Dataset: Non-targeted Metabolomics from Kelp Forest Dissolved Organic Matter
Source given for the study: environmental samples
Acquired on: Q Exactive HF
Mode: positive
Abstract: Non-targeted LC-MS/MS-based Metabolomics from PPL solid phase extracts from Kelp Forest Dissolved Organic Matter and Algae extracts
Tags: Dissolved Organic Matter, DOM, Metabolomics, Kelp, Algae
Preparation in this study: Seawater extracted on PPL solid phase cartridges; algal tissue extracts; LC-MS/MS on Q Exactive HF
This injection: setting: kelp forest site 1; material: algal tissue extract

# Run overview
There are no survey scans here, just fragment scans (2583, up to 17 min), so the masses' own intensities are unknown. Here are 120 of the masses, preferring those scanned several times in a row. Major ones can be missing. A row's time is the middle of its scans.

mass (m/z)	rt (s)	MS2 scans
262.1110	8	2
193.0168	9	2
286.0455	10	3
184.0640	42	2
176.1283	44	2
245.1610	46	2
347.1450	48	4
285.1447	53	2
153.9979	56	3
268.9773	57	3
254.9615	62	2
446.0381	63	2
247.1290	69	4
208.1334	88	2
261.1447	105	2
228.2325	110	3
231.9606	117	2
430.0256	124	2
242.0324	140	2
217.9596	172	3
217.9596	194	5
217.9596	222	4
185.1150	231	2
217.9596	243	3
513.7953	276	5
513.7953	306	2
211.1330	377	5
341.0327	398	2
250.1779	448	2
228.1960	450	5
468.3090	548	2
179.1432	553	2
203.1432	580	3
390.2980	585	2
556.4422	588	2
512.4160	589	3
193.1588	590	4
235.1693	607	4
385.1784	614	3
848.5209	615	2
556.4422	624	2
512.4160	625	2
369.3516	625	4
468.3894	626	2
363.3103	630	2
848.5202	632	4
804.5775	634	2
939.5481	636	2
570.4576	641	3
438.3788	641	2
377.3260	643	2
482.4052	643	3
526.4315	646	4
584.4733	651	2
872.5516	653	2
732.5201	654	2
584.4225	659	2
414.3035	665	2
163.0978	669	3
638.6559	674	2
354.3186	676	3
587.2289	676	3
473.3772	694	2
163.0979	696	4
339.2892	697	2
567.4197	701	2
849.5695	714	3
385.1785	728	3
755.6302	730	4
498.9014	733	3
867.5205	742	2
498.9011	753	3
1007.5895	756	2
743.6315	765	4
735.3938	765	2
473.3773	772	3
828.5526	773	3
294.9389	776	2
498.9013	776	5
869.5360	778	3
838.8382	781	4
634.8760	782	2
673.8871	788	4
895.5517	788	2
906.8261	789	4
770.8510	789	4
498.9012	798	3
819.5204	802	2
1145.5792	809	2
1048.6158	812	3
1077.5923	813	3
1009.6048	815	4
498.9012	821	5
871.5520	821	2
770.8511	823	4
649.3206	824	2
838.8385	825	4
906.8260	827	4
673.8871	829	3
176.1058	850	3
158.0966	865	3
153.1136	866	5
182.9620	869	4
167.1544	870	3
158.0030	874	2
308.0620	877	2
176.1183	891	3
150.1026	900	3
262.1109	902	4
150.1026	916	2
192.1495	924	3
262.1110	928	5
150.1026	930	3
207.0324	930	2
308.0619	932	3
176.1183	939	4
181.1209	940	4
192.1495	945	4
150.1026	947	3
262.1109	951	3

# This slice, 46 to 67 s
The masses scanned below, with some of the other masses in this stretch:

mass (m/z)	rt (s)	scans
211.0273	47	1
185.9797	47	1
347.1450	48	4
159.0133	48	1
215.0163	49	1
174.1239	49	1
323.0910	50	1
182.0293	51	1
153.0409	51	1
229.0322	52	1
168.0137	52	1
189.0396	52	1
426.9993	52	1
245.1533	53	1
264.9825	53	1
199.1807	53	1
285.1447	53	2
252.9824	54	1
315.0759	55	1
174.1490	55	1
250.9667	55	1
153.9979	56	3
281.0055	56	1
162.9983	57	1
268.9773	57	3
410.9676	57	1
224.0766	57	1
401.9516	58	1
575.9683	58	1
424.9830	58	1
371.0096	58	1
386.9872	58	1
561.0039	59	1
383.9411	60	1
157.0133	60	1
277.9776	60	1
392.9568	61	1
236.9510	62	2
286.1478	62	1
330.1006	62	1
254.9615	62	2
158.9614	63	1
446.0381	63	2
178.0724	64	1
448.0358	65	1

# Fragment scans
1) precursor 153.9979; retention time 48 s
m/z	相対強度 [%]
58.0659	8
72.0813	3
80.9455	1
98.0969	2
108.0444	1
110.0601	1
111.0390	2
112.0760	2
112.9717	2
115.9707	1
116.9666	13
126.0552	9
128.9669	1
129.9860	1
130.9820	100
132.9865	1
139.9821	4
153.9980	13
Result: Reads as inorganic or metal-containing ion. Estimated probability 0.80.

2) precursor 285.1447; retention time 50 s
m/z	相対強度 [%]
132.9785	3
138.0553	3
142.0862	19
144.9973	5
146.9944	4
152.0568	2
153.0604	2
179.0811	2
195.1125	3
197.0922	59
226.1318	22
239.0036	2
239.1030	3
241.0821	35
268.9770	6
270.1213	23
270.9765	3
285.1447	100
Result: Neutral losses: C4H8O2 (C4H8O2) to 197.0922. Palythene, C13H20N2O5, [M+H]+, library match (level 2). SMILES CC=CNC1=C(OC)C(=NCC(=O)O)CC(O)(CO)C1 Could also be CCC=NC1=C(OC)C(=NCC(=O)O)CC(O)(CO)C1. Compound class: Organic acids and derivatives / Carboxylic acids and derivatives.

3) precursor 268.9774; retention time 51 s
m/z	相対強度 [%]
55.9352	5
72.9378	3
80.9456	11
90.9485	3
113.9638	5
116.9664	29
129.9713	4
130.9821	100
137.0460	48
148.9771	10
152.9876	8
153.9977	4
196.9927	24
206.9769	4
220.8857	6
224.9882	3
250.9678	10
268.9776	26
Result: Reads as inorganic or metal-containing ion. Estimated probability 0.80.

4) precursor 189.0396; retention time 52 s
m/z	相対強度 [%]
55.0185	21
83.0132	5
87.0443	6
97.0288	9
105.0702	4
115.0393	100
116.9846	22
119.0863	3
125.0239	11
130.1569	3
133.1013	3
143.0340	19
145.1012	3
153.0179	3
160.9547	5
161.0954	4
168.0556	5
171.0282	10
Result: Composition C7H9O6+; not identified further. Estimated probability 1.00.
Ranked candidates: 25% Homocitric acid, O=C(O)CCC(O)(CC(=O)O)C(=O)O as [M+H-H2O]+ | 8% Homoisocitric acid, O=C(O)CCC(C(=O)O)C(O)C(=O)O as [M+H-H2O]+ | 7% 2,3-dioxoheptanedioic acid, O=C(O)CCCC(=O)C(=O)C(=O)O as [M+H]+ | 5% 2,6-dioxoheptanedioic acid, O=C(O)C(=O)CCCC(=O)C(=O)O as [M+H]+ | 55% none of these

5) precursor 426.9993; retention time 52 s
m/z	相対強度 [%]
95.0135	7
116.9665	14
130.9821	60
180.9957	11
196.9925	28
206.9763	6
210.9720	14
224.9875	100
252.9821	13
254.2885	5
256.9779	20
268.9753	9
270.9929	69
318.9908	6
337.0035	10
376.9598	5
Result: Reads as inorganic or metal-containing ion. Estimated probability 0.80.

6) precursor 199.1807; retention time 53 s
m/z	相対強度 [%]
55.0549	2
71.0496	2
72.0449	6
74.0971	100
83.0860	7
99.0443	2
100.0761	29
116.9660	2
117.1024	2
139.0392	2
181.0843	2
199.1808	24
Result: Ion C11H23N2O+, likely [M+H]+ of C11H22N2O; structure open. Estimated probability 0.96. Class: Organic carbonic acids and derivatives.
Ranked candidates for C11H22N2O [M+H]+: 20% 3-cyclohexyl-1,1-diethylurea, CCN(CC)C(=O)NC1CCCCC1 | 80% none of these

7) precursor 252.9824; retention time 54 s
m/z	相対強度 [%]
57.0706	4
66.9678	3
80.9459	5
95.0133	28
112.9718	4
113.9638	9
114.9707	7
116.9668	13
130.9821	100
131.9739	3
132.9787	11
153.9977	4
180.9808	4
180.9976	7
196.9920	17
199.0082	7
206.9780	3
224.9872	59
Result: Reads as inorganic or metal-containing ion. Estimated probability 0.65.

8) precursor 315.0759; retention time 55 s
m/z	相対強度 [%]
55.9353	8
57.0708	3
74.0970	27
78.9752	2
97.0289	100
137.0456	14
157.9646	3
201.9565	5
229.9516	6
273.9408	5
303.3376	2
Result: Candidate ion formulas, none certain: C11H15N4O5S+ 0.23. Low-mass fragments fit 97.0289 C5H5O2+, 74.0970 C4H12N+.

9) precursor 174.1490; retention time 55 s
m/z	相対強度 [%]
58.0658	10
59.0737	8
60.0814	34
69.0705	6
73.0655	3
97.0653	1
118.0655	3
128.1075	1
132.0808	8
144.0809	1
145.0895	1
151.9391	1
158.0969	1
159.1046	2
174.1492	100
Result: Fragment formulas: 60.0814 C3H10N+, 58.0658 C3H8N+. Composition C9H20NO2+; not identified further. Estimated probability 0.99. Class: Carboxylic acids and derivatives.
Ranked candidates for C9H19NO2 [M+H]+: 10% 3-methyl-2-(trimethylammonio)pentanoate, CCC(C)C(C(=O)[O-])[N+](C)(C)C | 3% [(1S)-1-carboxy-3-methylbutyl]-trimethylazanium, CC(C)CC(C(=O)[O-])[N+](C)(C)C | 87% none of these

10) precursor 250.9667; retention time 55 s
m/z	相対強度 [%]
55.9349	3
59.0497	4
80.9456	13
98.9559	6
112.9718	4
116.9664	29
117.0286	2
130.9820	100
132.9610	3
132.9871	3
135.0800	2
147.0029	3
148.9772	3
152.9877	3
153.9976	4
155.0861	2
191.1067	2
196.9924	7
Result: Reads as inorganic or metal-containing ion. Estimated probability 0.80.

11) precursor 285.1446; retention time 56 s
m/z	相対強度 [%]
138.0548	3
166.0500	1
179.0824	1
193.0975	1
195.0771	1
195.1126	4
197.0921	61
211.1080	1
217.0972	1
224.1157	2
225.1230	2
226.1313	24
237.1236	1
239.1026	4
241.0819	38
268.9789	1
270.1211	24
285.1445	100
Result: Neutral formula C13H20N2O5 ([M+H]+); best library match Palythene, SMILES CC=CNC1=C(OC)C(=NCC(=O)O)CC(O)(CO)C1. Alternative with the same formula: CCC=NC1=C(OC)C(=NCC(=O)O)CC(O)(CO)C1. (Organic acids and derivatives > Carboxylic acids and derivatives)

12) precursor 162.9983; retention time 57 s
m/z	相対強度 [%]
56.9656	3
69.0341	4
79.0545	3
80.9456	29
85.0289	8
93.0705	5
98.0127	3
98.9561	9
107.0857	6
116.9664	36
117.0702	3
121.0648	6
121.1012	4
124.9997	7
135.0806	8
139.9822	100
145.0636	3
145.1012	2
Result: Reads as inorganic or metal-containing ion. This scan alone may not settle the call. Estimated probability 0.78.

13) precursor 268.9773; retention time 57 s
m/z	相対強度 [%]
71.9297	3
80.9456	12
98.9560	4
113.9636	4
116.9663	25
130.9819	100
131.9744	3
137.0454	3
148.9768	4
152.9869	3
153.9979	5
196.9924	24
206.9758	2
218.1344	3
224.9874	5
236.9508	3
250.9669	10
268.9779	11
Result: Reads as inorganic or metal-containing ion. Estimated probability 0.80.

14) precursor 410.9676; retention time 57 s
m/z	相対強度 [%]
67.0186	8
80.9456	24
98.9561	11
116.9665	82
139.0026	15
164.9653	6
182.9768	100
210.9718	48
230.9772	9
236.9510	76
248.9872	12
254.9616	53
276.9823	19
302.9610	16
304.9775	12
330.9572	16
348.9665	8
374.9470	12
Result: Reads as inorganic or metal-containing ion. Estimated probability 0.80.

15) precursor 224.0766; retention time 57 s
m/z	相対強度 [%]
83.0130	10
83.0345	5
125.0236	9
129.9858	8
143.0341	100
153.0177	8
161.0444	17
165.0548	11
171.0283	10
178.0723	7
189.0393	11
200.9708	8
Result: Ion C7H14NO7+, likely [M+NH4]+ of C7H10O7; structure open. Estimated probability 1.00. Class: Carboxylic acids and derivatives.
Ranked candidates for C7H10O7 [M+NH4]+: 23% Homocitric acid, O=C(O)CCC(O)(CC(=O)O)C(=O)O | 13% 2-methylcitrate, CC(C(=O)O)C(O)(CC(=O)O)C(=O)O | 6% 3-(carboxymethyl)-3-hydroxypentanedioic acid, O=C(O)CC(O)(CC(=O)O)CC(=O)O | 4% 2-methylisocitrate, CC(O)(C(=O)O)C(CC(=O)O)C(=O)O | 54% none of these

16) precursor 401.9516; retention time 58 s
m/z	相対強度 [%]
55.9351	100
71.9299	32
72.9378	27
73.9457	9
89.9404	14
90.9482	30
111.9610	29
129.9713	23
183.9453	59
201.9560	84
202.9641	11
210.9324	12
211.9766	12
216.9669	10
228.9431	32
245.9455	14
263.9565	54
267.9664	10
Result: Reads as inorganic or metal-containing ion. Estimated probability 0.80.

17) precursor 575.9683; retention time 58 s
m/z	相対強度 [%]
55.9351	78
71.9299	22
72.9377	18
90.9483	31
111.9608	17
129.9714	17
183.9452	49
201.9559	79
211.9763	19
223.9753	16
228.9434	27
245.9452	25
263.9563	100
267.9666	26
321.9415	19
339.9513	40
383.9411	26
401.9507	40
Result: Reads as inorganic or metal-containing ion. Estimated probability 0.80.

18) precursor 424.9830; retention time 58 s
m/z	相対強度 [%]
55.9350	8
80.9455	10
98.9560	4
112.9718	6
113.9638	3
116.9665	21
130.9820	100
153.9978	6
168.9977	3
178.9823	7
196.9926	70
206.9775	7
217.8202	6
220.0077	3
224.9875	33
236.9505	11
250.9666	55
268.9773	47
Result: Reads as inorganic or metal-containing ion. Estimated probability 0.80.

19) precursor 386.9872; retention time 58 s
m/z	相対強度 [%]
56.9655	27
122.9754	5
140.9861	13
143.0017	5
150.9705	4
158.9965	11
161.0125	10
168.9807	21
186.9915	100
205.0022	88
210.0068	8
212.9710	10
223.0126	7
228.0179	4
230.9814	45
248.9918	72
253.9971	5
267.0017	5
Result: Reads as metal adduct ion. Estimated probability 0.82.

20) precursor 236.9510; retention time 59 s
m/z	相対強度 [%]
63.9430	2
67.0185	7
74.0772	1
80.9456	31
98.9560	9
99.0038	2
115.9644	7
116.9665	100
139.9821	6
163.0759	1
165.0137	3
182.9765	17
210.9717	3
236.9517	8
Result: Reads as inorganic or metal-containing ion. Estimated probability 0.80.

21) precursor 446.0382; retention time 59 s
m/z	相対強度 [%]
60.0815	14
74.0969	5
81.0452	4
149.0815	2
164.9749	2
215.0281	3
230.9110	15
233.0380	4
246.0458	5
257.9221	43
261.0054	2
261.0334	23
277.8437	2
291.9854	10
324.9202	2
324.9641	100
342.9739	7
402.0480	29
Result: Low-mass fragments fit 74.0969 C4H12N+, 60.0815 C3H10N+.

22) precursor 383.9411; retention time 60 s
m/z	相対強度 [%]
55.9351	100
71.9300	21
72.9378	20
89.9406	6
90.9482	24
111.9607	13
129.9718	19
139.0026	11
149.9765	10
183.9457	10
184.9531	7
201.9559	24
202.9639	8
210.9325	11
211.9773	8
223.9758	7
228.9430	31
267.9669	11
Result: Reads as inorganic or metal-containing ion. Estimated probability 0.80.

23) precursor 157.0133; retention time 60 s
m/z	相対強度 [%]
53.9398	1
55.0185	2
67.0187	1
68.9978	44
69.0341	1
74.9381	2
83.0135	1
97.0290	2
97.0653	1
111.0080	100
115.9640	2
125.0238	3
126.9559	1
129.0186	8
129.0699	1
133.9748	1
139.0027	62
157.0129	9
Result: Assigned ions: 111.0080 C5H3O3+, 68.9978 C3HO2+. Ion C6H5O5+, likely [M+H]+ of C6H4O5; structure open. Estimated probability 0.81.
Ranked candidates for C6H4O5 [M+H]+: 11% 2-hydroxy-6-oxopyran-4-carboxylic acid, O=C(O)c1cc(O)oc(=O)c1 | 8% 2,5-Furandicarboxylic acid, O=C(O)c1ccc(C(=O)O)o1 | 6% 4-hydroxy-6-oxopyran-3-carboxylic acid, O=C(O)c1coc(=O)cc1O | 5% 4-hydroxy-6-oxopyran-2-carboxylic acid, O=C(O)c1cc(O)cc(=O)o1 | 70% none of these

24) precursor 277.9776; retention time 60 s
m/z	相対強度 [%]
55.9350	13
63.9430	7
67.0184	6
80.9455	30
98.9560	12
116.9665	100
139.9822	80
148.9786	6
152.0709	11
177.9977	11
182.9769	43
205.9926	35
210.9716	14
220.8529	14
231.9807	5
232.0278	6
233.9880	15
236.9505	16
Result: Reads as inorganic or metal-containing ion. Estimated probability 0.80.

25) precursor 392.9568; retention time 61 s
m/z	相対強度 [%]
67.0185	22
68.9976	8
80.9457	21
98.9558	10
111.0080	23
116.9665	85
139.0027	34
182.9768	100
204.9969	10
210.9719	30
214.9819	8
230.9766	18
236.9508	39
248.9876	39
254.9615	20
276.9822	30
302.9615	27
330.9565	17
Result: Reads as inorganic or metal-containing ion. Estimated probability 0.80.

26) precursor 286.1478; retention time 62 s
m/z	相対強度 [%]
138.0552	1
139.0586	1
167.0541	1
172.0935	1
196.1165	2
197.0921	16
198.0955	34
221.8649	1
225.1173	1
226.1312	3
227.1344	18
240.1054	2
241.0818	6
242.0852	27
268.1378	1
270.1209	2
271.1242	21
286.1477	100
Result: Composition C13H21N2O5+; not identified further. What was isolated is the M+1 isotope of that ion.

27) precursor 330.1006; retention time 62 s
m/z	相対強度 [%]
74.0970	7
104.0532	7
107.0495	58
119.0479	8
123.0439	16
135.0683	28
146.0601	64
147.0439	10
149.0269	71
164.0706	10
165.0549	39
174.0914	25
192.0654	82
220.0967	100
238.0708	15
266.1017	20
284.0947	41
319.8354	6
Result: Ion C14H20NO6S+, likely [M+H]+ of C14H19NO6S; structure open. Estimated probability 0.99. Class: Carboxylic acids and derivatives.
Ranked candidates for C14H19NO6S [M+H]+: 22% C[S+]([O-])CCC(NC(Cc1ccc(O)cc1)C(=O)O)C(=O)O (in silico) | 78% none of these

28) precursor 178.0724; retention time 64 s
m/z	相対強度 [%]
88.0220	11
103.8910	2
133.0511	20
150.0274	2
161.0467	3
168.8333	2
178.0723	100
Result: Ion C7H8N5O+, likely [M+H]+ of C7H7N5O; structure open. Estimated probability 0.90.
Ranked candidates: 7% 2-Amino-4-hydroxypteridine, Cc1cnc2[nH]c(=N)nc(O)c2n1 as [M+H]+ | 6% 2-Amino-4-hydroxy-6-(hydroxymethyl)-7,8-dihydropteridine, Nc1nc(=O)c2c([nH]1)NCC(CO)=N2 as [M+H-H2O]+ | 87% none of these

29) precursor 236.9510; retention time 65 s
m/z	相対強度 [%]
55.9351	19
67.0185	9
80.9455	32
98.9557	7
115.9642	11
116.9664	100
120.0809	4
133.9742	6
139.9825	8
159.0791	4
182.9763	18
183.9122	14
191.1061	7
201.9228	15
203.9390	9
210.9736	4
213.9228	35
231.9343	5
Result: Reads as inorganic or metal-containing ion. Estimated probability 0.80.

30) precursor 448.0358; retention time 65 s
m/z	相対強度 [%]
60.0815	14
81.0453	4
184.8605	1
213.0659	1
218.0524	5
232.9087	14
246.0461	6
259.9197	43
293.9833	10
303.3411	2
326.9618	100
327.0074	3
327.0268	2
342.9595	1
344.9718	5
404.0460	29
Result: Reads as inorganic or metal-containing ion. Estimated probability 0.80.

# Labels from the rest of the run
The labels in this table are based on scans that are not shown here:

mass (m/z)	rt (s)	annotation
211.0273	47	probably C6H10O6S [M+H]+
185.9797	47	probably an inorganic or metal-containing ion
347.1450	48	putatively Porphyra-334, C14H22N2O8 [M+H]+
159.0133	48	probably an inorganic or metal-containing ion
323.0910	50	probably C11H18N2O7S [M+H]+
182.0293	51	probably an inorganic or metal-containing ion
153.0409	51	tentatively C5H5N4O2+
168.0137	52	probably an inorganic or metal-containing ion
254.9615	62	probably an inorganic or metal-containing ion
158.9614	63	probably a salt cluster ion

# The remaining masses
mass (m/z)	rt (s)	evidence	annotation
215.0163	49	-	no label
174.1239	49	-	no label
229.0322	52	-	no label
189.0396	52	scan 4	C7H9O6+
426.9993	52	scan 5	probably an inorganic or metal-containing ion
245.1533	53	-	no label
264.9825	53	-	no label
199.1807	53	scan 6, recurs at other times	probably C11H22N2O [M+H]+ (perhaps background, or a peak's tail)
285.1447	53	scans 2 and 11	putatively Palythene or an isomer, C13H20N2O5 [M+H]+
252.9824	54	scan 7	probably an inorganic or metal-containing ion
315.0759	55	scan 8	no label
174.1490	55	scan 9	C9H20NO2+
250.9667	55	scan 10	probably an inorganic or metal-containing ion
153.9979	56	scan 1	probably an inorganic or metal-containing ion
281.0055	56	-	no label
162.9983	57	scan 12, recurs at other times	probably an inorganic or metal-containing ion (perhaps background, or a peak's tail)
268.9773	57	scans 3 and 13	probably an inorganic or metal-containing ion
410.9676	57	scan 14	probably an inorganic or metal-containing ion
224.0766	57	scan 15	probably C7H10O7 [M+NH4]+
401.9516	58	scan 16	probably an inorganic or metal-containing ion
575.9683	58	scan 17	probably an inorganic or metal-containing ion
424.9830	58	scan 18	probably an inorganic or metal-containing ion
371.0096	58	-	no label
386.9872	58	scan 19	probably a metal adduct ion
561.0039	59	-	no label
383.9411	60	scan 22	probably an inorganic or metal-containing ion
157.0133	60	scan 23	probably C6H4O5 [M+H]+
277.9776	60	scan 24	probably an inorganic or metal-containing ion
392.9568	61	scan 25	probably an inorganic or metal-containing ion
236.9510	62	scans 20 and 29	probably an inorganic or metal-containing ion
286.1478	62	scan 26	perhaps an isotope peak of C13H21N2O5+
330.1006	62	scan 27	probably C14H19NO6S [M+H]+
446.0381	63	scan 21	no label
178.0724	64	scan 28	probably C7H7N5O [M+H]+
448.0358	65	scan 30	probably an inorganic or metal-containing ion